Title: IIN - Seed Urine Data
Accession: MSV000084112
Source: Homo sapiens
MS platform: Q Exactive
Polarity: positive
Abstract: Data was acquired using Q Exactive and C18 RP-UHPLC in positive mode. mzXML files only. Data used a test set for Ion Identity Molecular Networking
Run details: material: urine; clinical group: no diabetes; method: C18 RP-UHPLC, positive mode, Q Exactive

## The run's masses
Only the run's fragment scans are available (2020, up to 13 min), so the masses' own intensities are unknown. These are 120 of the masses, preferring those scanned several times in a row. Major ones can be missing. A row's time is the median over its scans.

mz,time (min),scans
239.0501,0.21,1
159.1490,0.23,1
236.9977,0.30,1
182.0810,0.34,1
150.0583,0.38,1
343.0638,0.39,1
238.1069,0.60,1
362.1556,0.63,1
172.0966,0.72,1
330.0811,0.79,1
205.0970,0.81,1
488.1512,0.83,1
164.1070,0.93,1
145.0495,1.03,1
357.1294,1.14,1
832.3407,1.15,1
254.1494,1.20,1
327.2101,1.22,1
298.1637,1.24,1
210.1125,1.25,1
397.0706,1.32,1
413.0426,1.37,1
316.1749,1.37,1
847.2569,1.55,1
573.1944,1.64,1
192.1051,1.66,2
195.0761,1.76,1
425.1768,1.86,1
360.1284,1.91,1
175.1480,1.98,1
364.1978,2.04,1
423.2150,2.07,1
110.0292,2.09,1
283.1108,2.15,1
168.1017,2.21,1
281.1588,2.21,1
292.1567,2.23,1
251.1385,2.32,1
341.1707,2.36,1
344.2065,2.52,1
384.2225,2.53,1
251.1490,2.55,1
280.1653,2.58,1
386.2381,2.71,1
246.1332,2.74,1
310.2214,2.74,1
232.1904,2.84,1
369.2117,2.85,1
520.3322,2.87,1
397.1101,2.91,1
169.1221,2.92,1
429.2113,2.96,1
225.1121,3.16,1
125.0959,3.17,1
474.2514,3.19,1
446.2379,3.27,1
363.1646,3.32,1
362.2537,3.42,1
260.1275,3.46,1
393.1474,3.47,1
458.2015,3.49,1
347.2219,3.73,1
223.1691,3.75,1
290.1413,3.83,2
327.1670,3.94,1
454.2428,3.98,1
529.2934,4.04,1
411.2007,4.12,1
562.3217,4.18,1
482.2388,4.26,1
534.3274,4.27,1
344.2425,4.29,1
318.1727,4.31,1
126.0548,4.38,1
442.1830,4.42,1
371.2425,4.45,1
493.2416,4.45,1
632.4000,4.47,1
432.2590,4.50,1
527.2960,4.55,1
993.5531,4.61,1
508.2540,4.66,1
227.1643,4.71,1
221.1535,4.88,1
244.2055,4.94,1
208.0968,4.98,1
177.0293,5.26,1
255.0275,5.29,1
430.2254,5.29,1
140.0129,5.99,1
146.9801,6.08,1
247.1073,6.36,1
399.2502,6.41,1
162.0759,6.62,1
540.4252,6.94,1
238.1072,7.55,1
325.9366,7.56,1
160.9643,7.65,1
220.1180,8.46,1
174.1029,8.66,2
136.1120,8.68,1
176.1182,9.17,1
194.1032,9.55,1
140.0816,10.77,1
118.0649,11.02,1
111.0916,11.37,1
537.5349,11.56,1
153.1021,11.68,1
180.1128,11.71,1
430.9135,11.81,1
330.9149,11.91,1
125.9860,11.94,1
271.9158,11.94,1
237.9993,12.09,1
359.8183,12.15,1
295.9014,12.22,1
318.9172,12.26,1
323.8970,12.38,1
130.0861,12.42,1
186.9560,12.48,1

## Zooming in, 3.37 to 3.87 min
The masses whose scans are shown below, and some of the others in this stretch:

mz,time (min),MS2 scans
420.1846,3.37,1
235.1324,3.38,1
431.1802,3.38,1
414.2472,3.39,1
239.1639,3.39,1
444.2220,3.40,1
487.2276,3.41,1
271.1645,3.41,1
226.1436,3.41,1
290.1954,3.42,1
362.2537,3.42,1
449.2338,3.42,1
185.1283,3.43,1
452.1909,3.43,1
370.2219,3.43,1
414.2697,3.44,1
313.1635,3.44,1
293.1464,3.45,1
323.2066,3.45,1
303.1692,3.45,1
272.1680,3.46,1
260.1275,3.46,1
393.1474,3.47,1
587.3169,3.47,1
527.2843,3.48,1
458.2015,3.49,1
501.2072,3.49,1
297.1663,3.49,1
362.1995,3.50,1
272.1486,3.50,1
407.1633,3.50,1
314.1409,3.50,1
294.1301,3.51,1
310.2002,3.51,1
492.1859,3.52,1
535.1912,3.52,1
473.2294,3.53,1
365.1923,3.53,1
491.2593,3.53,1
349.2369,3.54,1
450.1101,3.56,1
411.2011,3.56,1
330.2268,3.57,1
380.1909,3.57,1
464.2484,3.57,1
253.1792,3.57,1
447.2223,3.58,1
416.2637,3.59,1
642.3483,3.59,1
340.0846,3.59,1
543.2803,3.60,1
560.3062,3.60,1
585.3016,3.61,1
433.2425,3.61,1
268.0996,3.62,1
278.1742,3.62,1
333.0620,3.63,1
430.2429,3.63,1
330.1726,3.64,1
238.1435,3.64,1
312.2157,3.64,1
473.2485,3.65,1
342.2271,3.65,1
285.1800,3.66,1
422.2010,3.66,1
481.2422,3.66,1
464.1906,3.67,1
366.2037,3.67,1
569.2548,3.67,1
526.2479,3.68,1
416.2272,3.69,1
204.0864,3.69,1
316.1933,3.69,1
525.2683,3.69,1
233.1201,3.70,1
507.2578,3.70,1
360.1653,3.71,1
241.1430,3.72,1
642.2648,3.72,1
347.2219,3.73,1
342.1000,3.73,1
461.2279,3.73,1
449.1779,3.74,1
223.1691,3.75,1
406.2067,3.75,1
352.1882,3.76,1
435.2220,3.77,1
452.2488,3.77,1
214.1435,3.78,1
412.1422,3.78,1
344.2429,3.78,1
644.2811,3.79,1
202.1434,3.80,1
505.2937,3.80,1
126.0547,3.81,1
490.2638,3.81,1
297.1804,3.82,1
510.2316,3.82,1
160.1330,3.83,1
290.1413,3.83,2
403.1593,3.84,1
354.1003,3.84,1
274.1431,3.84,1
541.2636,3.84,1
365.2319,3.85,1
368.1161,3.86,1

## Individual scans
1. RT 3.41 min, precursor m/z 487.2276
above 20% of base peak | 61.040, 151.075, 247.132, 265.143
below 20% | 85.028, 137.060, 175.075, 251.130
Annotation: Ion formula probably C22H35N2O10+. Another ion of the same compound would help confirm this.
Assigned peaks: m/z 85.028 C4H5O2+; m/z 137.060 C8H9O2+; m/z 151.075 C9H11O2+; m/z 175.075 C11H11O2+; m/z 247.132 C15H19O3+; m/z 265.143 C15H21O4+

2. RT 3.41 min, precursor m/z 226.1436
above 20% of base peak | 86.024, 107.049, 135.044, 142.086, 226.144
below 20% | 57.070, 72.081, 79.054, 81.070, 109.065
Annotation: Composition C12H20NO3+; not identified further.
Assigned peaks: m/z 57.070 C4H9+; m/z 72.081 C4H10N+; m/z 79.054 C6H7+; m/z 81.070 C6H9+; m/z 86.024 C3H4NO2+; m/z 107.049 C7H7O+; m/z 109.065 C7H9O+; m/z 142.086 C7H12NO2+ (C5H8O lost); m/z 226.144 C12H20NO3+ precursor

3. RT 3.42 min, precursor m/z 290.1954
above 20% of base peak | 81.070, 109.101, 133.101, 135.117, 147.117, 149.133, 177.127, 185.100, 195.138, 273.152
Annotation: Ion formula probably C14H28NO5+. This scan alone may not settle the call.
Assigned peaks: m/z 81.070 C6H9+; m/z 109.101 C8H13+; m/z 133.101 C10H13+; m/z 135.117 C10H15+; m/z 147.117 C11H15+; m/z 149.133 C11H17+; m/z 177.127 C12H17O+; m/z 195.138 C12H19O2+

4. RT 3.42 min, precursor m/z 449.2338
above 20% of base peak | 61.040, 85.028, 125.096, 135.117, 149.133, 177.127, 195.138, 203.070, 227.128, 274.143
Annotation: Small ions: 149.133 C11H17+, 135.117 C10H15+, 125.096 C8H13O+, 85.028 C4H5O2+. No formula scored well. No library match.

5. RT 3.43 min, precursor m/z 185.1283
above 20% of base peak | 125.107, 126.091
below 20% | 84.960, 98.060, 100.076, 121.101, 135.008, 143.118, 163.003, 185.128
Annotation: C9H17N2O2+; most likely C9H16N2O2 as [M+H]+. No structure assigned.
Chance of each structure for C9H16N2O2 [M+H]+: N-[3-(2-oxopyrrolidin-1-yl)propyl]acetamide, CC(=O)NCCCN1CCCC1=O (26%); not listed (74%)
Assigned peaks: m/z 98.060 C5H8NO+ (C4H9NO lost); m/z 100.076 C5H10NO+ (C4H7NO lost); m/z 125.107 C7H13N2+ (C2H4O2 lost); m/z 126.091 C7H12NO+ (C2H5NO lost); m/z 143.118 C7H15N2O+ (C2H2O lost); m/z 185.128 C9H17N2O2+ precursor

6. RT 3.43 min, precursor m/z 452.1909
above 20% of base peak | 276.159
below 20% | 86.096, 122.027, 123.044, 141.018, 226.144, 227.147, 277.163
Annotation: C22H30NO9+; most likely C22H29NO9 as [M+H]+. No structure assigned.
Assigned peaks: m/z 86.096 C5H12N+; m/z 123.044 C7H7O2+; m/z 141.018 C6H5O4+; m/z 226.144 C12H20NO3+; m/z 276.159 C16H22NO3+

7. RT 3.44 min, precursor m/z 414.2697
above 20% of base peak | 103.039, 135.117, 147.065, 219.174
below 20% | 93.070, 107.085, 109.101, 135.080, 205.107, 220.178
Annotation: Tentatively CC(C)(C)OC(=O)COCCOCCOCCOCCOCCOCCO (C18H36O9, [M+NH4]+).
Chance of each structure for C18H36O9 [M+NH4]+: CC(C)(C)OC(=O)COCCOCCOCCOCCOCCOCCO (58%); not listed (42%)
Assigned peaks: m/z 93.070 C7H9+; m/z 103.039 C4H7O3+; m/z 107.085 C8H11+; m/z 109.101 C8H13+; m/z 135.080 C9H11O+; m/z 135.117 C10H15+; m/z 147.065 C6H11O4+; m/z 205.107 C9H17O5+; m/z 219.174 C15H23O+

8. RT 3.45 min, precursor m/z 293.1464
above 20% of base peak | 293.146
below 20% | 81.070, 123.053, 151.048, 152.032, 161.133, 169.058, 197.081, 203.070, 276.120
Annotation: A weak lead: FA 8:1 amide of glutamine, C13H22N2O4, [M+Na]+.
Assigned peaks: m/z 81.070 C6H9+; m/z 123.053 C4H8N2NaO+; m/z 151.048 C5H8N2NaO2+; m/z 152.032 C5H7NNaO3+; m/z 161.133 C12H17+; m/z 169.058 C5H10N2NaO3+; m/z 197.081 C10H13O4+ (C3H9N2Na lost); m/z 276.120 C13H19NNaO4+ (NH3 lost); m/z 293.146 C13H22N2NaO4+ precursor

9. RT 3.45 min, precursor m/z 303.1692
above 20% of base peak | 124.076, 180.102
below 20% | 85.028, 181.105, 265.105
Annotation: Ion formula probably C17H23N2O3+.
Assigned peaks: m/z 85.028 C4H5O2+; m/z 124.076 C7H10NO+; m/z 180.102 C10H14NO2+

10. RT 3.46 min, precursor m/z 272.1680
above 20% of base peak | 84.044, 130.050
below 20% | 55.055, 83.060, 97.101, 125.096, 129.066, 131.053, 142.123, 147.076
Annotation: C13H23N2O4+; most likely C13H22N2O4 as [M+H]+. No structure assigned. Class: Carboxylic acids and derivatives. The selected precursor is its M+1 isotope peak.

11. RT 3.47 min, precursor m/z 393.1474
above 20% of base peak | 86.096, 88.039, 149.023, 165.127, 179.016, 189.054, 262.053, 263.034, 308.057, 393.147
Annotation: C19H25N2O5S+; most likely C19H24N2O5S as [M+H]+. No structure assigned.
Assigned peaks: m/z 86.096 C5H12N+; m/z 88.039 C3H6NO2+; m/z 149.023 C8H5O3+; m/z 165.127 C11H17O+; m/z 179.016 C9H7O2S+; m/z 189.054 C11H9O3+; m/z 262.053 C13H12NO3S+; m/z 308.057 C14H14NO5S+ (C5H11N lost); m/z 393.147 C19H25N2O5S+ precursor

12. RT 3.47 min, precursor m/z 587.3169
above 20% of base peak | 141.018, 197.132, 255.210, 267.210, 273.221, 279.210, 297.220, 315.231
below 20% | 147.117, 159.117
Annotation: Small ions: 159.117 C12H15+, 147.117 C11H15+. Formula candidates: C28H47N2O11+ 0.30. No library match.

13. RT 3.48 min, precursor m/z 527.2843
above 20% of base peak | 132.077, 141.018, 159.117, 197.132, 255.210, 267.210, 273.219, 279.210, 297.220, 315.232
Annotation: C27H43O10+; most likely C27H42O10 as [M+H]+. No structure assigned.
Assigned peaks: m/z 141.018 C6H5O4+; m/z 159.117 C12H15+; m/z 197.132 C15H17+; m/z 255.210 C19H27+; m/z 267.210 C20H27+; m/z 279.210 C21H27+; m/z 297.220 C21H29O+; m/z 315.232 C21H31O2+

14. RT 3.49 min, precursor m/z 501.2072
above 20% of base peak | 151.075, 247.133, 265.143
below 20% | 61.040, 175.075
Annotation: Formula candidates: C22H33N2O11+ 0.55. Assuming C22H33N2O11+: fragment formulas: 265.143 C15H21O4+, 247.133 C15H19O3+, 175.075 C11H11O2+, 151.075 C9H11O2+. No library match.

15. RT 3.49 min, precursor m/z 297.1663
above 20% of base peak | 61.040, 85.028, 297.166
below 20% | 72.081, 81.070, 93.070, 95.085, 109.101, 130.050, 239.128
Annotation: C14H26NaO5+; most likely C14H26O5 as [M+Na]+. No structure assigned. Another ion of the same compound would help confirm this.
Assigned peaks: m/z 81.070 C6H9+; m/z 85.028 C4H5O2+; m/z 93.070 C7H9+; m/z 95.085 C7H11+; m/z 109.101 C8H13+; m/z 297.166 C14H26NaO5+ precursor

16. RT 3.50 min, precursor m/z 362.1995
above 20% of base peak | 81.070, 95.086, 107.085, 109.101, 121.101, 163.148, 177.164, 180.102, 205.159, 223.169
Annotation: C17H32NO5S+; most likely C17H31NO5S as [M+H]+. No structure assigned.
Assigned peaks: m/z 81.070 C6H9+; m/z 95.086 C7H11+; m/z 107.085 C8H11+; m/z 109.101 C8H13+; m/z 121.101 C9H13+; m/z 163.148 C12H19+; m/z 177.164 C13H21+; m/z 180.102 C10H14NO2+; m/z 205.159 C14H21O+; m/z 223.169 C14H23O2+

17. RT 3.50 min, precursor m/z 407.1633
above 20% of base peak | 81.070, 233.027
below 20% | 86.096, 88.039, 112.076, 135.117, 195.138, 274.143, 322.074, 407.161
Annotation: C20H27N2O5S+; most likely C20H26N2O5S as [M+H]+. No structure assigned. This scan alone may not settle the call.
Assigned peaks: m/z 81.070 C6H9+; m/z 86.096 C5H12N+; m/z 88.039 C3H6NO2+; m/z 112.076 C6H10NO+; m/z 135.117 C10H15+; m/z 195.138 C12H19O2+; m/z 233.027 C12H9O3S+; m/z 274.143 C16H20NO3+; m/z 322.074 C15H16NO5S+ (C5H11N lost); m/z 407.161 C20H27N2O5S+ precursor

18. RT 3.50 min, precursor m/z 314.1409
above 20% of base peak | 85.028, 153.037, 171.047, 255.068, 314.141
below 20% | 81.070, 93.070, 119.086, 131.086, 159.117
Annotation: Ion formula probably C15H24NO4S+. This scan alone may not settle the call.
Assigned peaks: m/z 81.070 C6H9+; m/z 85.028 C4H5O2+; m/z 93.070 C7H9+; m/z 119.086 C9H11+; m/z 131.086 C10H11+; m/z 153.037 C8H9OS+; m/z 159.117 C12H15+; m/z 171.047 C8H11O2S+; m/z 255.068 C12H15O4S+ (C3H9N lost); m/z 314.141 C15H24NO4S+ precursor

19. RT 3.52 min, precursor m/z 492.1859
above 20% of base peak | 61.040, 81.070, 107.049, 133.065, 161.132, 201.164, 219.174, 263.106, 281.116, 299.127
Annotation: Tentatively Enterolactone 3''-glucuronide, O=C1OCC(Cc2cccc(OC3OC(C(=O)O)C(O)C(O)C3O)c2)C1Cc1cccc(O)c1 or a related isomer (C24H26O10, [M+NH4]+).
Chance of each structure for C24H26O10 [M+NH4]+: Enterolactone 3''-glucuronide, O=C1OCC(Cc2cccc(OC3OC(C(=O)O)C(O)C(O)C3O)c2)C1Cc1cccc(O)c1 (7%); Enterolactone 3'-glucuronide, O=C1OCC(Cc2cccc(O)c2)C1Cc1cccc(OC2OC(C(=O)O)C(O)C(O)C2O)c1 (7%); not listed (86%)
Assigned peaks: m/z 81.070 C6H9+; m/z 107.049 C7H7O+; m/z 133.065 C9H9O+; m/z 161.132 C12H17+; m/z 201.164 C15H21+; m/z 219.174 C15H23O+; m/z 263.106 C18H15O2+; m/z 281.116 C18H17O3+; m/z 299.127 C18H19O4+

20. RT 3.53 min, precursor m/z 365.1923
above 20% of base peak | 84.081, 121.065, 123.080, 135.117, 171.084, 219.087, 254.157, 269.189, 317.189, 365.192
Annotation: Neutral losses: CH4S to 317.189. Small ions: 135.117 C10H15+, 123.080 C8H11O+, 121.065 C8H9O+, 84.081 C5H10N+. Often a marker: 84.081 (lysine or pipecolate immonium); isomers are possible. Formula candidates: C16H33N2O3S2+ 0.14. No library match.

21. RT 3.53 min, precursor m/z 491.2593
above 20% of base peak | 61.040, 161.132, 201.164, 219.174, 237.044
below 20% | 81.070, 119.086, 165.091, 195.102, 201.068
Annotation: Small ions: 161.132 C12H17+, 119.086 C9H11+, 81.070 C6H9+. No formula scored well. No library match.

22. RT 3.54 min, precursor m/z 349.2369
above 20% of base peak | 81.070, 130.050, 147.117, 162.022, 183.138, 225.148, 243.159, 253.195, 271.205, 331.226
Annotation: C21H33O4+; most likely C21H32O4 as [M+H]+. No structure assigned.
Chance of each structure for C21H32O4 [M+H]+: Alfadolone, CC12CC(=O)C3C(CCC4CC(O)CCC43C)C1CCC2C(=O)CO (11%); CC(=O)C1(O)CCC2C3CCC4CC(O)CCC4(C)C3C(=O)CC21C (10%); not listed (79%)
Assigned peaks: m/z 81.070 C6H9+; m/z 147.117 C11H15+; m/z 183.138 C11H19O2+; m/z 225.148 C13H21O3+; m/z 243.159 C13H23O4+; m/z 253.195 C19H25+; m/z 271.205 C19H27O+ (C2H6O3 lost); m/z 331.226 C21H31O3+ (H2O lost)

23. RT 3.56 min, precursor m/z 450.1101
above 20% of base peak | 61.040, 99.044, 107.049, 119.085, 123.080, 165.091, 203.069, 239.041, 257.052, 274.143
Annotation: Small ions: 123.080 C8H11O+, 119.085 C9H11+, 107.049 C7H7O+, 99.044 C5H7O2+. No formula scored well. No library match.

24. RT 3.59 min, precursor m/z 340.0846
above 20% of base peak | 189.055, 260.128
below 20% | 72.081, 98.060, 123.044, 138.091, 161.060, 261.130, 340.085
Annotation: Ion formula probably C15H18NO6S+. This scan alone may not settle the call.
Assigned peaks: m/z 72.081 C4H10N+; m/z 98.060 C5H8NO+; m/z 123.044 C7H7O2+; m/z 138.091 C8H12NO+; m/z 161.060 C10H9O2+; m/z 189.055 C11H9O3+; m/z 260.128 C15H18NO3+ (SO3 lost); m/z 340.085 C15H18NO6S+ precursor

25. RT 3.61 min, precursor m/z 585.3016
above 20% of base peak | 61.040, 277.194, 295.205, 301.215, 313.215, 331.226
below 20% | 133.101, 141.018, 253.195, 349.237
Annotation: Small ions: 133.101 C10H13+. Formula candidates: C28H45N2O11+ 0.16. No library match.

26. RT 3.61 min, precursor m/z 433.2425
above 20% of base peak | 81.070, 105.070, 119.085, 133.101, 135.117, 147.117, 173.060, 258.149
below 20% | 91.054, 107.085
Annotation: Ion formula probably C21H37O9+.
Assigned peaks: m/z 81.070 C6H9+; m/z 91.054 C7H7+; m/z 105.070 C8H9+; m/z 107.085 C8H11+; m/z 119.085 C9H11+; m/z 133.101 C10H13+; m/z 135.117 C10H15+; m/z 147.117 C11H15+; m/z 173.060 C11H9O2+

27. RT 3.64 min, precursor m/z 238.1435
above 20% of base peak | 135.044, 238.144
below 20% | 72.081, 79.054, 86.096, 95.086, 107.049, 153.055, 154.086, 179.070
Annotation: C13H20NO3+; most likely C13H19NO3 as [M+H]+. No structure assigned.
Assigned peaks: m/z 72.081 C4H10N+; m/z 79.054 C6H7+; m/z 86.096 C5H12N+; m/z 95.086 C7H11+; m/z 107.049 C7H7O+; m/z 135.044 C8H7O2+; m/z 153.055 C8H9O3+ (C5H11N lost); m/z 154.086 C8H12NO2+ (C5H8O lost); m/z 179.070 C10H11O3+ (C3H9N lost); m/z 238.144 C13H20NO3+ precursor

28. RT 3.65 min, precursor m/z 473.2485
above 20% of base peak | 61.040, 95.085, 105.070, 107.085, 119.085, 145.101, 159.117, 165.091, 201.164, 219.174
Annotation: Formula candidates: C22H37N2O9+ 0.62. Assuming C22H37N2O9+: assigned product ions: 219.174 C15H23O+, 201.164 C15H21+, 165.091 C10H13O2+, 159.117 C12H15+, 145.101 C11H13+, 119.085 C9H11+, 107.085 C8H11+, 105.070 C8H9+, 95.085 C7H11+. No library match.

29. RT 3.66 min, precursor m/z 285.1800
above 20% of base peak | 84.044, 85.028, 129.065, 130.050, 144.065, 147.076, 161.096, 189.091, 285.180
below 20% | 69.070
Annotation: A weak lead: FA 9:1 amide of glutamine, C14H24N2O4, [M+H]+.
Assigned peaks: m/z 69.070 C5H9+; m/z 84.044 C4H6NO+; m/z 85.028 C4H5O2+; m/z 129.065 C5H9N2O2+; m/z 130.050 C5H8NO3+; m/z 144.065 C6H10NO3+; m/z 147.076 C5H11N2O3+; m/z 161.096 C11H13O+; m/z 189.091 C12H13O2+; m/z 285.180 C14H25N2O4+ precursor

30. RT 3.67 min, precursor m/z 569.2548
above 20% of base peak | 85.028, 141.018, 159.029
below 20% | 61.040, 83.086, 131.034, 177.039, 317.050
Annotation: Small ions: 159.029 C6H7O5+, 85.028 C4H5O2+. No formula scored well. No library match.

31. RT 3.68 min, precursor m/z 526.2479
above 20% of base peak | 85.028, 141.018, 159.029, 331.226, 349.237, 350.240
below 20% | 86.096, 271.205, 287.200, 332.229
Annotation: C22H40NO13+; most likely C22H36O13 as [M+NH4]+. No structure assigned. This scan alone may not settle the call.
Assigned peaks: m/z 85.028 C4H5O2+; m/z 141.018 C6H5O4+; m/z 159.029 C6H7O5+; m/z 271.205 C19H27O+; m/z 287.200 C19H27O2+; m/z 331.226 C21H31O3+; m/z 349.237 C21H33O4+

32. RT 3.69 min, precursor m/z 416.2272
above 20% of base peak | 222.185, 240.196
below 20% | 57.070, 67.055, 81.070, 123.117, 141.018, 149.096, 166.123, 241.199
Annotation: C20H34NO8+; most likely C20H33NO8 as [M+H]+. No structure assigned.
Assigned peaks: m/z 57.070 C4H9+; m/z 67.055 C5H7+; m/z 81.070 C6H9+; m/z 123.117 C9H15+; m/z 141.018 C6H5O4+; m/z 149.096 C10H13O+; m/z 166.123 C10H16NO+; m/z 222.185 C14H24NO+; m/z 240.196 C14H26NO2+

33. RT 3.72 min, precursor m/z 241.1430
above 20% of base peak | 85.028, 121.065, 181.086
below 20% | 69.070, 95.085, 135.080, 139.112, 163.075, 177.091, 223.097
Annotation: C13H21O4+; most likely C13H20O4 as [M+H]+. No structure assigned.
Assigned peaks: m/z 69.070 C5H9+; m/z 85.028 C4H5O2+; m/z 95.085 C7H11+; m/z 121.065 C8H9O+; m/z 135.080 C9H11O+; m/z 139.112 C9H15O+; m/z 163.075 C10H11O2+; m/z 177.091 C11H13O2+; m/z 181.086 C10H13O3+ (C3H8O lost)

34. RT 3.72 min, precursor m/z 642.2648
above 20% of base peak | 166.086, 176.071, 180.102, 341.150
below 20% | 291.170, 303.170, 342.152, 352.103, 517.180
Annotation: Formula candidates: C32H40N3O11+ 0.14. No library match.

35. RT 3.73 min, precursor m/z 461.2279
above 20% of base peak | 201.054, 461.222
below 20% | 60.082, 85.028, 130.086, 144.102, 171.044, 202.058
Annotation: Formula candidates: C24H33N2O7+ 0.51. Assuming C24H33N2O7+: peaks explained: 201.054 C12H9O3+, 171.044 C11H7O2+, 144.102 C7H14NO2+, 130.086 C6H12NO2+, 85.028 C4H5O2+. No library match.

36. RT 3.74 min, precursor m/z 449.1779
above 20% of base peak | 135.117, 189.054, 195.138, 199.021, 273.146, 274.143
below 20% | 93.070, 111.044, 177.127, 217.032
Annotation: C21H30NaO9+; most likely C21H30O9 as [M+Na]+. No structure assigned.
Assigned peaks: m/z 93.070 C7H9+; m/z 111.044 C6H7O2+; m/z 135.117 C10H15+; m/z 177.127 C12H17O+; m/z 189.054 C11H9O3+; m/z 195.138 C12H19O2+; m/z 199.021 C6H8NaO6+; m/z 217.032 C6H10NaO7+; m/z 273.146 C15H22NaO3+

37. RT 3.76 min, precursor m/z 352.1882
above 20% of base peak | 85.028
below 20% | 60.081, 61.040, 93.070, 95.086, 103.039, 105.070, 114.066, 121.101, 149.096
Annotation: Small ions: 149.096 C10H13O+, 121.101 C9H13+, 114.066 C4H8N3O+, 105.070 C8H9+, 103.039 C4H7O3+, 95.086 C7H11+, 93.070 C7H9+, 85.028 C4H5O2+, 60.081 C3H10N+. Often a marker: 85.028 (the acylcarnitine marker); isomers are possible. No formula scored well. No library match.

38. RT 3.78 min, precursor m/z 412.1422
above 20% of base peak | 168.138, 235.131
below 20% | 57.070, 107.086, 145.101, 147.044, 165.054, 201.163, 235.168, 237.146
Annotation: Small ions: 168.138 C10H18NO+, 145.101 C11H13+, 107.086 C8H11+, 57.070 C4H9+. No formula scored well. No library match.

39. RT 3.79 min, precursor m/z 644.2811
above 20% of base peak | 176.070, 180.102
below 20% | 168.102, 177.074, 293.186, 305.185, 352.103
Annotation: Formula candidates: C32H42N3O11+ 0.09. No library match.

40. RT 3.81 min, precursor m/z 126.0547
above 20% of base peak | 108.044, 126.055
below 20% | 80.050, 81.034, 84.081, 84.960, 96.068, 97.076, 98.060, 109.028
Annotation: C6H8NO2+; most likely C6H7NO2 as [M+H]+. No structure assigned.
Assigned peaks: m/z 80.050 C5H6N+ (CH2O2 lost); m/z 81.034 C5H5O+ (CH3NO lost); m/z 98.060 C5H8NO+ (CO lost); m/z 108.044 C6H6NO+ (H2O lost); m/z 109.028 C6H5O2+ (NH3 lost); m/z 126.055 C6H8NO2+ precursor

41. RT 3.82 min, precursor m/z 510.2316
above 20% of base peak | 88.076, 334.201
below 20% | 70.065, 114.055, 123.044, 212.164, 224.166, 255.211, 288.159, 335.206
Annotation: C25H36NO10+; most likely C25H35NO10 as [M+H]+. No structure assigned.
Assigned peaks: m/z 70.065 C4H8N+; m/z 88.076 C4H10NO+; m/z 114.055 C5H8NO2+; m/z 123.044 C7H7O2+; m/z 212.164 C12H22NO2+; m/z 255.211 C19H27+; m/z 288.159 C17H22NO3+; m/z 334.201 C19H28NO4+

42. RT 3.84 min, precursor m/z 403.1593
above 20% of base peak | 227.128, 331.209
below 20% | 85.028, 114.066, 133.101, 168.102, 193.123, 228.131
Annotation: C18H27O10+; most likely C18H26O10 as [M+H]+. No structure assigned.
Assigned peaks: m/z 85.028 C4H5O2+; m/z 133.101 C10H13+; m/z 193.123 C12H17O2+; m/z 227.128 C12H19O4+

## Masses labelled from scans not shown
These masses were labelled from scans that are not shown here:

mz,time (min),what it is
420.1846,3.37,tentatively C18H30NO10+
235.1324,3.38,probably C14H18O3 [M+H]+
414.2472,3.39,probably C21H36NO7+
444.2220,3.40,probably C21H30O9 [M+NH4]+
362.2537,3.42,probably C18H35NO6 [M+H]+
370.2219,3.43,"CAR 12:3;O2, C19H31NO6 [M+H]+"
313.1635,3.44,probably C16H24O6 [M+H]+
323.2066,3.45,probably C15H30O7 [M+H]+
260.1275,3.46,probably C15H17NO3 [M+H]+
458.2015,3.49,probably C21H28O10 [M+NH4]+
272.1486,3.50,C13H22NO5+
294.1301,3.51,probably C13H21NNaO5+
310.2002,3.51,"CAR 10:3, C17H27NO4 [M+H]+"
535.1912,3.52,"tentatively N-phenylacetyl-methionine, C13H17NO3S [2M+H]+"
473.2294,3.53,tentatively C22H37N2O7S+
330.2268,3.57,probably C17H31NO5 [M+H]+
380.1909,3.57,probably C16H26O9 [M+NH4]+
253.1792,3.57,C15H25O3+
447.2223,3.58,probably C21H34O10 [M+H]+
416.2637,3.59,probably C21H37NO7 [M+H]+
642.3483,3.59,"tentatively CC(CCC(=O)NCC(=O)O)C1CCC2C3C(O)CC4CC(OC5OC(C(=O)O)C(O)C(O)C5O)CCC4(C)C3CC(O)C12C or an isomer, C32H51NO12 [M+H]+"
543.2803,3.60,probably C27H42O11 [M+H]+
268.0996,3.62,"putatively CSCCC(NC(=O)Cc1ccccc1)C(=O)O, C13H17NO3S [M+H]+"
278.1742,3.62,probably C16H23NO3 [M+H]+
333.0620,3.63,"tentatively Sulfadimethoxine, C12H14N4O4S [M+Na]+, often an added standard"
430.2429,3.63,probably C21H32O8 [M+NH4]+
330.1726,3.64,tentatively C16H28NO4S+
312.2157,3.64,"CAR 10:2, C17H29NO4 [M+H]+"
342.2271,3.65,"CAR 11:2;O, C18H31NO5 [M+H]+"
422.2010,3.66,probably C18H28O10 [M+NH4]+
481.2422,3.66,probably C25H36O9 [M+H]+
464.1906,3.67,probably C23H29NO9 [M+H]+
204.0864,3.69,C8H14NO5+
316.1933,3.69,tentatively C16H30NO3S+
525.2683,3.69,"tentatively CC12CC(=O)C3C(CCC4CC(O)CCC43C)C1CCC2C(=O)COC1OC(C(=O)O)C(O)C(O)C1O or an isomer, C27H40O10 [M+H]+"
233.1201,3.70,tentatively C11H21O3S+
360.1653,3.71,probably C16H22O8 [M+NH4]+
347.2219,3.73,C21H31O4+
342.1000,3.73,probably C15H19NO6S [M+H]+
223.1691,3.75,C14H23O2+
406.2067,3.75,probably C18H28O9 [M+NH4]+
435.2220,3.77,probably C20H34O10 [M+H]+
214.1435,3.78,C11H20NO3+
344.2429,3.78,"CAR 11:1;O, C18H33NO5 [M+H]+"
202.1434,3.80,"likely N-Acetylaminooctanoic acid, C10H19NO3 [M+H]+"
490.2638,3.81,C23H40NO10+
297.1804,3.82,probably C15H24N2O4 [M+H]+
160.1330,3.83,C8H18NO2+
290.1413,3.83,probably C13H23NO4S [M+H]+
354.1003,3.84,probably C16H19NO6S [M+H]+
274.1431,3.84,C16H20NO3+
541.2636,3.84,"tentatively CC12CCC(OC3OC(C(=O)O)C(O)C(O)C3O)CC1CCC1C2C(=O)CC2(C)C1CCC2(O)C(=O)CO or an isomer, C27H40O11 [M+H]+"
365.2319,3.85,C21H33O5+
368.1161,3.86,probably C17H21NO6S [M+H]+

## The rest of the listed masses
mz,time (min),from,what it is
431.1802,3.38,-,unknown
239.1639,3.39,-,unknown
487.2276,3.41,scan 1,tentatively C22H35N2O10+
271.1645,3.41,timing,probably [M+H]+ of the molecule that gives 293.1464 (tentatively FA 8:1 amide of glutamine)
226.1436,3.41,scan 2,C12H20NO3+
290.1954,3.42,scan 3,tentatively C14H28NO5+
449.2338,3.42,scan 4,unknown
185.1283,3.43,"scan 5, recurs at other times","probably C9H16N2O2 [M+H]+ (perhaps background, or a peak's tail)"
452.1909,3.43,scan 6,probably C22H29NO9 [M+H]+
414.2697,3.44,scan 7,"tentatively CC(C)(C)OC(=O)COCCOCCOCCOCCOCCOCCO, C18H36O9 [M+NH4]+, usually a lab contaminant"
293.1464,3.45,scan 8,"tentatively FA 8:1 amide of glutamine, C13H22N2O4 [M+Na]+"
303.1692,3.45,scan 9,tentatively C17H23N2O3+
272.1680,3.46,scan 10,perhaps an isotope peak of C13H23N2O4+
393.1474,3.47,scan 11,probably C19H24N2O5S [M+H]+
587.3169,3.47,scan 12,unknown
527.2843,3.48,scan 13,probably C27H42O10 [M+H]+
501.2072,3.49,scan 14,unknown
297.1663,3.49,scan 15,probably C14H26O5 [M+Na]+
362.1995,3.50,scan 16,probably C17H31NO5S [M+H]+
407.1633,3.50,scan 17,probably C20H26N2O5S [M+H]+
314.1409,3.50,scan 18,tentatively C15H24NO4S+
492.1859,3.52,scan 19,"tentatively Enterolactone 3''-glucuronide or an isomer, C24H26O10 [M+NH4]+"
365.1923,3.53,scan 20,unknown
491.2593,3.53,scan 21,unknown
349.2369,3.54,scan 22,probably C21H32O4 [M+H]+
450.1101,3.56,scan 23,unknown
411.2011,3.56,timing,probably [M+H-2H2O]+ of the molecule that gives 447.2223 (C21H34O10)
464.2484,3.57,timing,probably [M+NH4]+ of the molecule that gives 447.2223 (C21H34O10)
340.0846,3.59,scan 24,tentatively C15H18NO6S+
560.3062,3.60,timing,probably [M+NH4]+ of the molecule that gives 543.2803 (C27H42O11)
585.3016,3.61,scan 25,unknown
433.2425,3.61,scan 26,tentatively C21H37O9+
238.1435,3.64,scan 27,probably C13H19NO3 [M+H]+
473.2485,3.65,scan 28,unknown
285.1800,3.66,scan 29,"tentatively FA 9:1 amide of glutamine, C14H24N2O4 [M+H]+"
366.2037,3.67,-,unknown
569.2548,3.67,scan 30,unknown
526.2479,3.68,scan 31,probably C22H36O13 [M+NH4]+
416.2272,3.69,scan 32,probably C20H33NO8 [M+H]+
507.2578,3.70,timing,probably [M+H-H2O]+ of the molecule that gives 525.2683 (C27H40O10)
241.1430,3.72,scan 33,probably C13H20O4 [M+H]+
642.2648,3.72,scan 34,unknown
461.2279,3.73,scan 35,unknown
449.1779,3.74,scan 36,probably C21H30O9 [M+Na]+
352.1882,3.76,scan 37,unknown
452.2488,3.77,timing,probably [M+NH4]+ of the molecule that gives 435.2220 (C20H34O10)
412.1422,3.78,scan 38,unknown
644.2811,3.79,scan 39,unknown
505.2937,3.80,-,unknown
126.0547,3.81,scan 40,probably C6H7NO2 [M+H]+
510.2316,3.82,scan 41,probably C25H35NO10 [M+H]+
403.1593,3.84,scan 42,probably C18H26O10 [M+H]+

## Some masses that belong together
- At 3.45 min, 2 masses probably come from one molecule, tentatively FA 8:1 amide of glutamine (C13H22N2O4): 293.1464 [M+Na]+ and 271.1645 [M+H]+.
- At 3.58 min, 3 masses probably come from one molecule, C21H34O10: 447.2223 [M+H]+, 464.2484 [M+NH4]+ and 411.2011 [M+H-2H2O]+.
- At 3.60 min, 2 masses probably come from one molecule, C27H42O11: 543.2803 [M+H]+ and 560.3062 [M+NH4]+.
- At 3.69 min, 2 masses probably come from one molecule, tentatively CC12CC(=O)C3C(CCC4CC(O)CCC43C)C1CCC2C(=O)COC1OC(C(=O)O)C(O)C(O)C1O or an isomer (C27H40O10): 525.2683 [M+H]+ and 507.2578 [M+H-H2O]+.
- At 3.77 min, 2 masses probably come from one molecule, C20H34O10: 435.2220 [M+H]+ and 452.2488 [M+NH4]+.